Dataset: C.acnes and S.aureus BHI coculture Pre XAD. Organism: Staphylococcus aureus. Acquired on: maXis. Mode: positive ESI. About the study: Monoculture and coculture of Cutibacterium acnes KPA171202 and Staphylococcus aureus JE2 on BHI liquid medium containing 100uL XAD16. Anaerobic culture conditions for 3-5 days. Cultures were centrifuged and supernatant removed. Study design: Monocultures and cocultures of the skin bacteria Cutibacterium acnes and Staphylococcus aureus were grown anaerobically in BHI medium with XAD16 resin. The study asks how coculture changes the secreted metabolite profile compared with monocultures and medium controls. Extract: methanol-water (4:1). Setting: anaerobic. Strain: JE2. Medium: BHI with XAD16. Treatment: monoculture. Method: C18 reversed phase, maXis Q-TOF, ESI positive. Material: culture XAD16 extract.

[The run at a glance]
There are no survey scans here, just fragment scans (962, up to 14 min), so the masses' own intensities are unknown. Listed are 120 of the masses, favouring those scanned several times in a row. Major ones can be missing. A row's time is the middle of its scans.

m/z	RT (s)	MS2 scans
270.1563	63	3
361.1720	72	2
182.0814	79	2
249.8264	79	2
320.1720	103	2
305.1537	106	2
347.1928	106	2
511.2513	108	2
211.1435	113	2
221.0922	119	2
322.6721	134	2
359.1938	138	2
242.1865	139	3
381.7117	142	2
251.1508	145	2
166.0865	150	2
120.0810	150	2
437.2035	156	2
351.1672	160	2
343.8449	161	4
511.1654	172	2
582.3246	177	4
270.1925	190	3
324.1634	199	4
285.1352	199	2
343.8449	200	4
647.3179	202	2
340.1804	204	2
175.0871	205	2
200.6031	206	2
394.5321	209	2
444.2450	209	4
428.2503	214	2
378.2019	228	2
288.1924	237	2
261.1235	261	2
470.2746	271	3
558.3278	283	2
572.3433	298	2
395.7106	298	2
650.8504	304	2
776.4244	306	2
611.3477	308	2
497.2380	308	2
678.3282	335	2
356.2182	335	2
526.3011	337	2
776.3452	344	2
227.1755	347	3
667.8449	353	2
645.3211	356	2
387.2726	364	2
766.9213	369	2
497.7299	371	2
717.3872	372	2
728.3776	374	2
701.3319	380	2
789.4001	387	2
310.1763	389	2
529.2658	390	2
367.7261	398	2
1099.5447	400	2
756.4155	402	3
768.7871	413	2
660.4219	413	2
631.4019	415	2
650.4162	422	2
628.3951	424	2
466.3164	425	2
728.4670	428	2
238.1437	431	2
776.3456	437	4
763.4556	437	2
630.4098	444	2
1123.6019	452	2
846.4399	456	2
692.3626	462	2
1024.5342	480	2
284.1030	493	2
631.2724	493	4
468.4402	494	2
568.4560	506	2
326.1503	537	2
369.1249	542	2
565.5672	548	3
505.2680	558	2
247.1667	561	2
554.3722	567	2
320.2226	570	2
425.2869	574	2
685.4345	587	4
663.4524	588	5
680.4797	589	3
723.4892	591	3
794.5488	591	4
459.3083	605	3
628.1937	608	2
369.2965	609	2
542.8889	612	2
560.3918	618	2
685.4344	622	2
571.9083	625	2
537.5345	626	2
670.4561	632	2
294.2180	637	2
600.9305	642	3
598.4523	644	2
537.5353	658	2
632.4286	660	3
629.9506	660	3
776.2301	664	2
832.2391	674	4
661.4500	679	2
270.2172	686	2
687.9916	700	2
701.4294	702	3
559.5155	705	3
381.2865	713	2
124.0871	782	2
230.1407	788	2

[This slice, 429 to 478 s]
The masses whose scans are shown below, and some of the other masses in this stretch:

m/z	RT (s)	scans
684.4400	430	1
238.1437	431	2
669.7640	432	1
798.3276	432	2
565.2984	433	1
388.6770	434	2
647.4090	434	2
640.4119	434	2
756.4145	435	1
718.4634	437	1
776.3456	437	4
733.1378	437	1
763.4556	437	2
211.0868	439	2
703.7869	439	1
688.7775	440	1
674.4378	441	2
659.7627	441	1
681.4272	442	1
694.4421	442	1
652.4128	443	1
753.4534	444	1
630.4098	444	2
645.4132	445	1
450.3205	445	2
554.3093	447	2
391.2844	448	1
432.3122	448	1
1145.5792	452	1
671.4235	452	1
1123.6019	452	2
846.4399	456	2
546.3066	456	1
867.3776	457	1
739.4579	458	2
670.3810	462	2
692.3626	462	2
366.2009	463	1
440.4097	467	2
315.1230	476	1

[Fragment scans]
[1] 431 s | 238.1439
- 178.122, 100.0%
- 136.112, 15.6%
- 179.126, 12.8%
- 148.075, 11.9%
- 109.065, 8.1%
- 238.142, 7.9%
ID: C13H20NO3+; most likely C13H19NO3 as [M+H]+. No structure assigned. Estimated probability 0.86.
Fragment ions: 109.065 = C7H9O+; 136.112 = C9H14N+; 148.075 = C9H10NO+ loss of C4H10O2; 178.122 = C11H16NO+ loss of C2H4O2; 238.142 = precursor

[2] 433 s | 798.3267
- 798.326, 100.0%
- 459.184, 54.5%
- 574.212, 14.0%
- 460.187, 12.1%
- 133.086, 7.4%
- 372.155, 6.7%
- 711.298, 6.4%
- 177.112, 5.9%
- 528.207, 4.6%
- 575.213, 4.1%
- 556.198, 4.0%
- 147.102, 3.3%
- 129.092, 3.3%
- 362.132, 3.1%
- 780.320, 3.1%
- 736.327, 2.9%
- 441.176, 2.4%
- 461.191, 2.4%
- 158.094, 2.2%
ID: C35H49N7NaO13+; most likely C35H49N7O13 as [M+Na]+. No structure assigned. This ion alone may not settle the call. Estimated probability 0.86.
Fragment ions: 129.092 = C7H13O2+; 133.086 = C6H13O3+; 147.102 = C7H15O3+; 158.094 = C9H13NNa+; 736.327 = C34H47N7NaO10+ loss of CH2O3; 780.320 = C35H47N7NaO12+ loss of H2O

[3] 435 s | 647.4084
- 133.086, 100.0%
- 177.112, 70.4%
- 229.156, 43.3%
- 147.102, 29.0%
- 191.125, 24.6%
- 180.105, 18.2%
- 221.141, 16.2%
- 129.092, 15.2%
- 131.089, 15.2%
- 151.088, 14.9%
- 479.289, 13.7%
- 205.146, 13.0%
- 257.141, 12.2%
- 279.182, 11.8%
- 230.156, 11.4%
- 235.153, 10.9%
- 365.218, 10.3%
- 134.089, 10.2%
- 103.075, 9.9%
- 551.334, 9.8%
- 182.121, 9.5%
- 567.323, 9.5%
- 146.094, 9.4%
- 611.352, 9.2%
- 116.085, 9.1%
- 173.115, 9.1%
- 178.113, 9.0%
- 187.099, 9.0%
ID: Fragments with one fitting formula: 147.102 C7H15O3+, 129.092 C7H13O2+. No confident formula. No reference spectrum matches.

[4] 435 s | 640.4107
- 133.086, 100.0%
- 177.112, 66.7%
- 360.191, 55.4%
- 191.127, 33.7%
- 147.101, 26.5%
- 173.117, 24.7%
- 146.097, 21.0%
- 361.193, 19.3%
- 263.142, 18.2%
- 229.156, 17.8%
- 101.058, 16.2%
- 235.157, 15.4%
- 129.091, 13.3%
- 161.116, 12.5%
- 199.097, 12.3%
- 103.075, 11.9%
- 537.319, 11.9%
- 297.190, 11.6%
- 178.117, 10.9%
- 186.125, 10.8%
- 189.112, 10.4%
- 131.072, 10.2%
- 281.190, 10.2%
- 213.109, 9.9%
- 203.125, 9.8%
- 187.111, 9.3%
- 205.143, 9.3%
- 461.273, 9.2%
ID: Fragments with one fitting formula: 146.097 C10H12N+. No confident formula. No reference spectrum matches.

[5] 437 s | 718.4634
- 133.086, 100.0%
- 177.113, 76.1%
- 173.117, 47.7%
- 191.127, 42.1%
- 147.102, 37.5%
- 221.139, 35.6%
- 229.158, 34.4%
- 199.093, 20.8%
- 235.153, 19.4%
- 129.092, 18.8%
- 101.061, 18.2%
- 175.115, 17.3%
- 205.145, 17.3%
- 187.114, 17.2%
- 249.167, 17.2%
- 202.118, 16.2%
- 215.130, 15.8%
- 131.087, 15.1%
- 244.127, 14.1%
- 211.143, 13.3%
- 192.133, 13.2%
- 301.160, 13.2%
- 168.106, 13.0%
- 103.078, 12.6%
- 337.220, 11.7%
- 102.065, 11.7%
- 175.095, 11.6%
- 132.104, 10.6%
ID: Fragments with one fitting formula: 133.086 C6H13O3+, 129.092 C7H13O2+. Possible markers: 133.086 (polyethylene glycol unit). No confident formula. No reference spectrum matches.

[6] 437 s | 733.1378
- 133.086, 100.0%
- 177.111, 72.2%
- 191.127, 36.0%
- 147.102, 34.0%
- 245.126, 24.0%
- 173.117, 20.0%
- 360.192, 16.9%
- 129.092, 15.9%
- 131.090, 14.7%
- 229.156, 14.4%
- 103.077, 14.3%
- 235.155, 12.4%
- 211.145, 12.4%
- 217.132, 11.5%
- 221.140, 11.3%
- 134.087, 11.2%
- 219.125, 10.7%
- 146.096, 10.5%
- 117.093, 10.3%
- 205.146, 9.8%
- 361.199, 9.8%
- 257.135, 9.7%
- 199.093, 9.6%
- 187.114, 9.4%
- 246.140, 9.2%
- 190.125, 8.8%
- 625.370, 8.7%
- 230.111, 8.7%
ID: Fragments with one fitting formula: 133.086 C6H13O3+, 129.092 C7H13O2+. Possible markers: 133.086 (polyethylene glycol unit). No confident formula. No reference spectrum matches.

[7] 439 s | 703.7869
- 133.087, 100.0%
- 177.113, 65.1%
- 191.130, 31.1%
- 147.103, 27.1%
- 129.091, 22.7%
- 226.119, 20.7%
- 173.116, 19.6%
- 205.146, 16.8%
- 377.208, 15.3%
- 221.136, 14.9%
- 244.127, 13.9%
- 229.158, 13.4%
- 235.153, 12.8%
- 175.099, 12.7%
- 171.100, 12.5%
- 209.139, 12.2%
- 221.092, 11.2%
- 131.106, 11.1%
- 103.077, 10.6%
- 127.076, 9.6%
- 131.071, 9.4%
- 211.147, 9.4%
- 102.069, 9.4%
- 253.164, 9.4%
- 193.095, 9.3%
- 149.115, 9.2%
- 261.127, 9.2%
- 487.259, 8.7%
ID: Fragments with one fitting formula: 147.103 C7H15O3+, 133.087 C6H13O3+, 131.071 C6H11O3+, 127.076 C7H11O2+. Possible markers: 133.087 (polyethylene glycol unit). No confident formula. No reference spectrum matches.

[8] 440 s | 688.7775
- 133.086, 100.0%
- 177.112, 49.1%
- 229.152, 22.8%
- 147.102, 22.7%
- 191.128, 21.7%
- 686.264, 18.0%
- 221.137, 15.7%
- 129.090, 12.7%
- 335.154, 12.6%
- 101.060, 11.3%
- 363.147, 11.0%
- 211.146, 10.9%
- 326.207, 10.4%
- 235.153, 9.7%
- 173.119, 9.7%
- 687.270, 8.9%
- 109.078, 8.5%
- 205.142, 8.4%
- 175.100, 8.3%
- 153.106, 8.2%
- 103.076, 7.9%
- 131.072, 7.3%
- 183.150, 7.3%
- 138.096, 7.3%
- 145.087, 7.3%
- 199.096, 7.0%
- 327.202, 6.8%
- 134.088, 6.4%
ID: Fragments with one fitting formula: 147.102 C7H15O3+, 145.087 C7H13O3+, 103.076 C5H11O2+, 101.060 C5H9O2+. No confident formula. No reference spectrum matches.

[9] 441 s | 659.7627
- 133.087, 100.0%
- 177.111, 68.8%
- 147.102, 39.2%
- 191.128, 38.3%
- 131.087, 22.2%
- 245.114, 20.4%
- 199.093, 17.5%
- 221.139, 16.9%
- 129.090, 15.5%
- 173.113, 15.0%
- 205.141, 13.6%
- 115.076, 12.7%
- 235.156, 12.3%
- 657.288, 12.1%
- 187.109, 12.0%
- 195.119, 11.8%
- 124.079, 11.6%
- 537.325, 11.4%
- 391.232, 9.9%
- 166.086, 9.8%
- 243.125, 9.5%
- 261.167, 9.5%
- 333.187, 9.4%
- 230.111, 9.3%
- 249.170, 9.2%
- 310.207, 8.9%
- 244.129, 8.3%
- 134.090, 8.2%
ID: Fragments with one fitting formula: 147.102 C7H15O3+, 133.087 C6H13O3+. Possible markers: 133.087 (polyethylene glycol unit). No confident formula. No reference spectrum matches.

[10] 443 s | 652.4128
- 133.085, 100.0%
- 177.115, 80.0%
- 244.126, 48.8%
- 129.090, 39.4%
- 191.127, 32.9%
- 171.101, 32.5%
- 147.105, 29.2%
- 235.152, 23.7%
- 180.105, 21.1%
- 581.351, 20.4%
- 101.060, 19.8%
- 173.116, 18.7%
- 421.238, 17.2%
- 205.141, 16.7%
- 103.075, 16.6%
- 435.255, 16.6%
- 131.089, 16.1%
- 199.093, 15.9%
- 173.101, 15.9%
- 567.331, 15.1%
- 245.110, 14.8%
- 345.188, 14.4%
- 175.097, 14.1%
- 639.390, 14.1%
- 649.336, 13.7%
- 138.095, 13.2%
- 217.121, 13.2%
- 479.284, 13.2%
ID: Ion formula probably C28H62NO15+. Estimated probability 0.74.
Fragment ions: 101.060 = C5H9O2+; 103.075 = C5H11O2+; 129.090 = C7H13O2+; 133.085 = C6H13O3+; 171.101 = C9H15O3+; 175.097 = C8H15O4+; 177.115 = C11H15NO+•; 191.127 = C9H19O4+; 244.126 = C19H16+•; 581.351 = C28H53O12+

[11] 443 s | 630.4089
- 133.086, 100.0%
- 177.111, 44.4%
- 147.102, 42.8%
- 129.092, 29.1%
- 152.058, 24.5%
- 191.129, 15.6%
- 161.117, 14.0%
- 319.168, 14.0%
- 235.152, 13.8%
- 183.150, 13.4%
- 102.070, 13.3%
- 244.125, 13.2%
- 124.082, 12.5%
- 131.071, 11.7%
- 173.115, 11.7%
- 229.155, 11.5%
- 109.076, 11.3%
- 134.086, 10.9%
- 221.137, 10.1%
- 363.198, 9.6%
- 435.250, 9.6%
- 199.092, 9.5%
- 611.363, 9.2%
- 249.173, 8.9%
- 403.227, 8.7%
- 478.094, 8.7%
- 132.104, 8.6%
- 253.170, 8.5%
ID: Fragments with one fitting formula: 133.086 C6H13O3+, 129.092 C7H13O2+, 109.076 C6H9N2+. Possible markers: 133.086 (polyethylene glycol unit). No confident formula. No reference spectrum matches.

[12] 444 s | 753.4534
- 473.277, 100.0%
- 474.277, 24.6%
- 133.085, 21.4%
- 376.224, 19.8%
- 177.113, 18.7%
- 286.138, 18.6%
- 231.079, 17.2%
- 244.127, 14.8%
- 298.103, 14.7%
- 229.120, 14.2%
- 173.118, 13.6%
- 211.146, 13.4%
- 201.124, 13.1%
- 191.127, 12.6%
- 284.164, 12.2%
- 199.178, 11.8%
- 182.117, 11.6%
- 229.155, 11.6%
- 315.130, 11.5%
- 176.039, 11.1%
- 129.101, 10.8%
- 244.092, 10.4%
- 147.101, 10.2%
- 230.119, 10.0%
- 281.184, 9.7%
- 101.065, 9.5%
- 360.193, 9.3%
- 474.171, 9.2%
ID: No confident formula. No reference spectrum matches.

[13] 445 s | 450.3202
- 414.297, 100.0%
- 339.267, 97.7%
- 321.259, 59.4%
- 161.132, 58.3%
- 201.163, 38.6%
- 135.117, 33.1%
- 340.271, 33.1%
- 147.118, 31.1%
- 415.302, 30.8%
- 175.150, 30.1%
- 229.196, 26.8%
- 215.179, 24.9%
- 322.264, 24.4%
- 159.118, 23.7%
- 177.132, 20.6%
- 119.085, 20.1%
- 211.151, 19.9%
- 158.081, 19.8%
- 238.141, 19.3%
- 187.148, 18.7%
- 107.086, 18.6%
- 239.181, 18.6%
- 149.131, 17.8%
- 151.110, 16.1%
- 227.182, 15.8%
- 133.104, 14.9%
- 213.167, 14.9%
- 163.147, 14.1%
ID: Composition C26H44NO5+; not identified further. Estimated probability 1.00.
Fragment ions: 107.086 = C8H11+; 119.085 = C9H11+; 135.117 = C10H15+; 147.118 = C11H15+; 158.081 = C7H12NO3+; 161.132 = C12H17+; 187.148 = C14H19+; 201.163 = C15H21+; 215.179 = C16H23+; 229.196 = C17H25+; 239.181 = C18H23+; 321.259 = C24H33+; 339.267 = C24H35O+

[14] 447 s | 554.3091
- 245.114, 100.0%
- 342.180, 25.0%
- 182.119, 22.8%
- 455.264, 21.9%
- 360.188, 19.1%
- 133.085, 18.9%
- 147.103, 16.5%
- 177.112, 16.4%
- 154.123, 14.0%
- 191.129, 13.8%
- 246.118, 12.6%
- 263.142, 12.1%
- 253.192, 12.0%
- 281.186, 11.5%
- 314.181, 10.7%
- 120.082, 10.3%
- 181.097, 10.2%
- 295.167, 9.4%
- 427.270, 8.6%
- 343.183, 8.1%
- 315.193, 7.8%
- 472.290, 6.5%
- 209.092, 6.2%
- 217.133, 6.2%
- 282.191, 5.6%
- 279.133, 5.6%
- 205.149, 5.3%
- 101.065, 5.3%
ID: Fragments with one fitting formula: 147.103 C7H15O3+, 120.082 C8H10N+. No confident formula. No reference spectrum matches.

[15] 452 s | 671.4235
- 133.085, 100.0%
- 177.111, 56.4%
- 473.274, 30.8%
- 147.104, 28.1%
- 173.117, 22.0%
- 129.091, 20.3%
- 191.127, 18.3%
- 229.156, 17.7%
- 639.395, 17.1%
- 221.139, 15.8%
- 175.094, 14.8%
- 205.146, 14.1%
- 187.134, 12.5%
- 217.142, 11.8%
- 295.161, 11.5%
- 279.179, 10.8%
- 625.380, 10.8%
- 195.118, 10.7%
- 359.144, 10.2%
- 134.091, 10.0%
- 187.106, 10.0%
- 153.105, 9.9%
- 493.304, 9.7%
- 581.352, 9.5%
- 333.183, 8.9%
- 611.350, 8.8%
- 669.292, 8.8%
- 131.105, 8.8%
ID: Ion formula probably C32H63O14+. Estimated probability 0.58.
Fragment ions: 129.091 = C7H13O2+; 133.085 = C6H13O3+; 173.117 = C9H17O3+; 177.111 = C8H17O4+; 191.127 = C9H19O4+; 195.118 = C15H15+; 217.142 = C11H21O4+; 221.139 = C10H21O5+; 279.179 = C13H27O6+; 493.304 = C24H45O10+; 581.352 = C28H53O12+ loss of C4H10O2; 625.380 = C30H57O13+ loss of C2H6O; 639.395 = C31H59O13+ loss of CH4O
Candidates for C32H62O14 [M+H]+, with the chance of each: C1CCC(OCCOCCOCCOCCOCCOCCOCCOCCOCCOCCOCCOC2CCCCO2)OC1 0.14; something else 0.86

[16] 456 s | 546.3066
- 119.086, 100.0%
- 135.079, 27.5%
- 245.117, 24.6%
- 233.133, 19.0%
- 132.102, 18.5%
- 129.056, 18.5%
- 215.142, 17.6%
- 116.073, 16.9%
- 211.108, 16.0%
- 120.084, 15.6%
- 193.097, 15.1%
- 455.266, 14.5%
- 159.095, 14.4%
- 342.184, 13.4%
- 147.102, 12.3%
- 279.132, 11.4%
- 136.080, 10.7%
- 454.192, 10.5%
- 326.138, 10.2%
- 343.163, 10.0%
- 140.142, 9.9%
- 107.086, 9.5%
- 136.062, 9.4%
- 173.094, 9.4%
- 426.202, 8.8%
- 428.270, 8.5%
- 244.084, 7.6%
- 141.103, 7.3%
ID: Ion formula probably C30H44NO8+. This scan alone may not settle the call. Estimated probability 0.79.
Fragment ions: 107.086 = C8H11+; 119.086 = C9H11+; 147.102 = C7H15O3+; 215.142 = C15H19O+; 233.133 = C18H17+; 245.117 = C15H17O3+; 326.138 = C19H20NO4+; 342.184 = C21H26O4+•; 455.266 = C24H39O8+ loss of C6H5N

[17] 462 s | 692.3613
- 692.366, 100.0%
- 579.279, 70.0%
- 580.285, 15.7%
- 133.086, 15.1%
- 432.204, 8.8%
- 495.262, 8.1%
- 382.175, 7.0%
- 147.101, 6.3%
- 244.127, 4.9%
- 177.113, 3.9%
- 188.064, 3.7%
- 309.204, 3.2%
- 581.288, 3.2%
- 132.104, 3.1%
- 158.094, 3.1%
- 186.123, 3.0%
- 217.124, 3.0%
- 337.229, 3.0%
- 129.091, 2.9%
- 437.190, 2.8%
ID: C35H51N5NaO8+; most likely C35H51N5O8 as [M+Na]+. No structure assigned. This ion alone may not settle the call. Estimated probability 0.90.
Fragment ions: 129.091 = C7H13O2+; 147.101 = C7H15O3+; 158.094 = C9H13NNa+; 186.123 = C8H16N3O2+; 188.064 = C4H11N3NaO4+; 244.127 = C8H19N3NaO4+; 337.229 = C22H29N2O+; 580.285 = C31H43NNaO8+; 692.366 = precursor

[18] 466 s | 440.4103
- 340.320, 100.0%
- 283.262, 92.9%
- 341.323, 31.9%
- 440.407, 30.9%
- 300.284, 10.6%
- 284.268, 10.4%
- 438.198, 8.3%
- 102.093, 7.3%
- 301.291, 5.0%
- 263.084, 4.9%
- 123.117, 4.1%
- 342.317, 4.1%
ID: C27H54NO3+; most likely C27H53NO3 as [M+H]+. No structure assigned. This scan alone may not settle the call. Estimated probability 0.88.
Fragment ions: 123.117 = C9H15+; 283.262 = C18H35O2+; 340.320 = C21H42NO2+; 342.317 = C24H40N+; 440.407 = precursor
Candidates for C27H53NO3 [M+H]+, with the chance of each: CCCCCCCCCCCCCCCC(=O)OCCN1C(C)(C)CC(O)CC1(C)C (in silico) 0.19; something else 0.81

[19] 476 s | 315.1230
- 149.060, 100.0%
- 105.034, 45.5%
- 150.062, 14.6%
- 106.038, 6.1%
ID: Likely Diethylene glycol dibenzoate, O=C(OCCOCCOC(=O)c1ccccc1)c1ccccc1 (C18H18O5, [M+H]+). This scan alone may not settle the call. Estimated probability 0.87.
Fragment ions: 105.034 = C7H5O+ benzoyl; 149.060 = C9H9O2+ (piece *CCOC(=O)c1ccccc1)
Candidates for C18H18O5 [M+H]+, with the chance of each: Diethylene glycol dibenzoate, O=C(OCCOCCOC(=O)c1ccccc1)c1ccccc1 0.87; something else 0.13

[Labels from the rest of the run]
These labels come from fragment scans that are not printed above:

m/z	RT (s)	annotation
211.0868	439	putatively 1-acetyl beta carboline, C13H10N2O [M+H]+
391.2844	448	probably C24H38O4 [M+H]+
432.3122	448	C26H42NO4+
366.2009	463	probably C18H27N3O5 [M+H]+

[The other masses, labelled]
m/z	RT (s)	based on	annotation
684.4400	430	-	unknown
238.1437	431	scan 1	probably C13H19NO3 [M+H]+
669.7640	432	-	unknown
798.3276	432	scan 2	probably C35H49N7O13 [M+Na]+
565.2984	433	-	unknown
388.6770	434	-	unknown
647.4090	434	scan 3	unknown
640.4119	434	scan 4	unknown
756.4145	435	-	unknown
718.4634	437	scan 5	unknown
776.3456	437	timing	probably [M+H]+ of the molecule that gives 798.3276 (C35H49N7O13)
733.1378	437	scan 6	unknown
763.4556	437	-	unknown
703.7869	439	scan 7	unknown
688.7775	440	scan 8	unknown
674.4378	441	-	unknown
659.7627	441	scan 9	unknown
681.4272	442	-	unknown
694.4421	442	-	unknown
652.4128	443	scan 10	tentatively C28H62NO15+
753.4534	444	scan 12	unknown
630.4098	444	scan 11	unknown
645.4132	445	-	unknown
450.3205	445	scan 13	C26H44NO5+
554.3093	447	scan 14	unknown
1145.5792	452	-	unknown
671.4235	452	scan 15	tentatively C32H63O14+
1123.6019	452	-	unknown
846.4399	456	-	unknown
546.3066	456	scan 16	tentatively C30H44NO8+
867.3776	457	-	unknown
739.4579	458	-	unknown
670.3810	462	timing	probably [M+H]+ of the molecule that gives 692.3626 (C35H51N5O8)
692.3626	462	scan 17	probably C35H51N5O8 [M+Na]+
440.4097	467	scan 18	probably C27H53NO3 [M+H]+
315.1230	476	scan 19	likely Diethylene glycol dibenzoate, C18H18O5 [M+H]+, usually a lab contaminant

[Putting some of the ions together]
- At 432 s, 2 masses probably come from one molecule, C35H49N7O13: 798.3276 [M+Na]+ and 776.3456 [M+H]+.
- At 462 s, 2 masses probably come from one molecule, C35H51N5O8: 692.3626 [M+Na]+ and 670.3810 [M+H]+.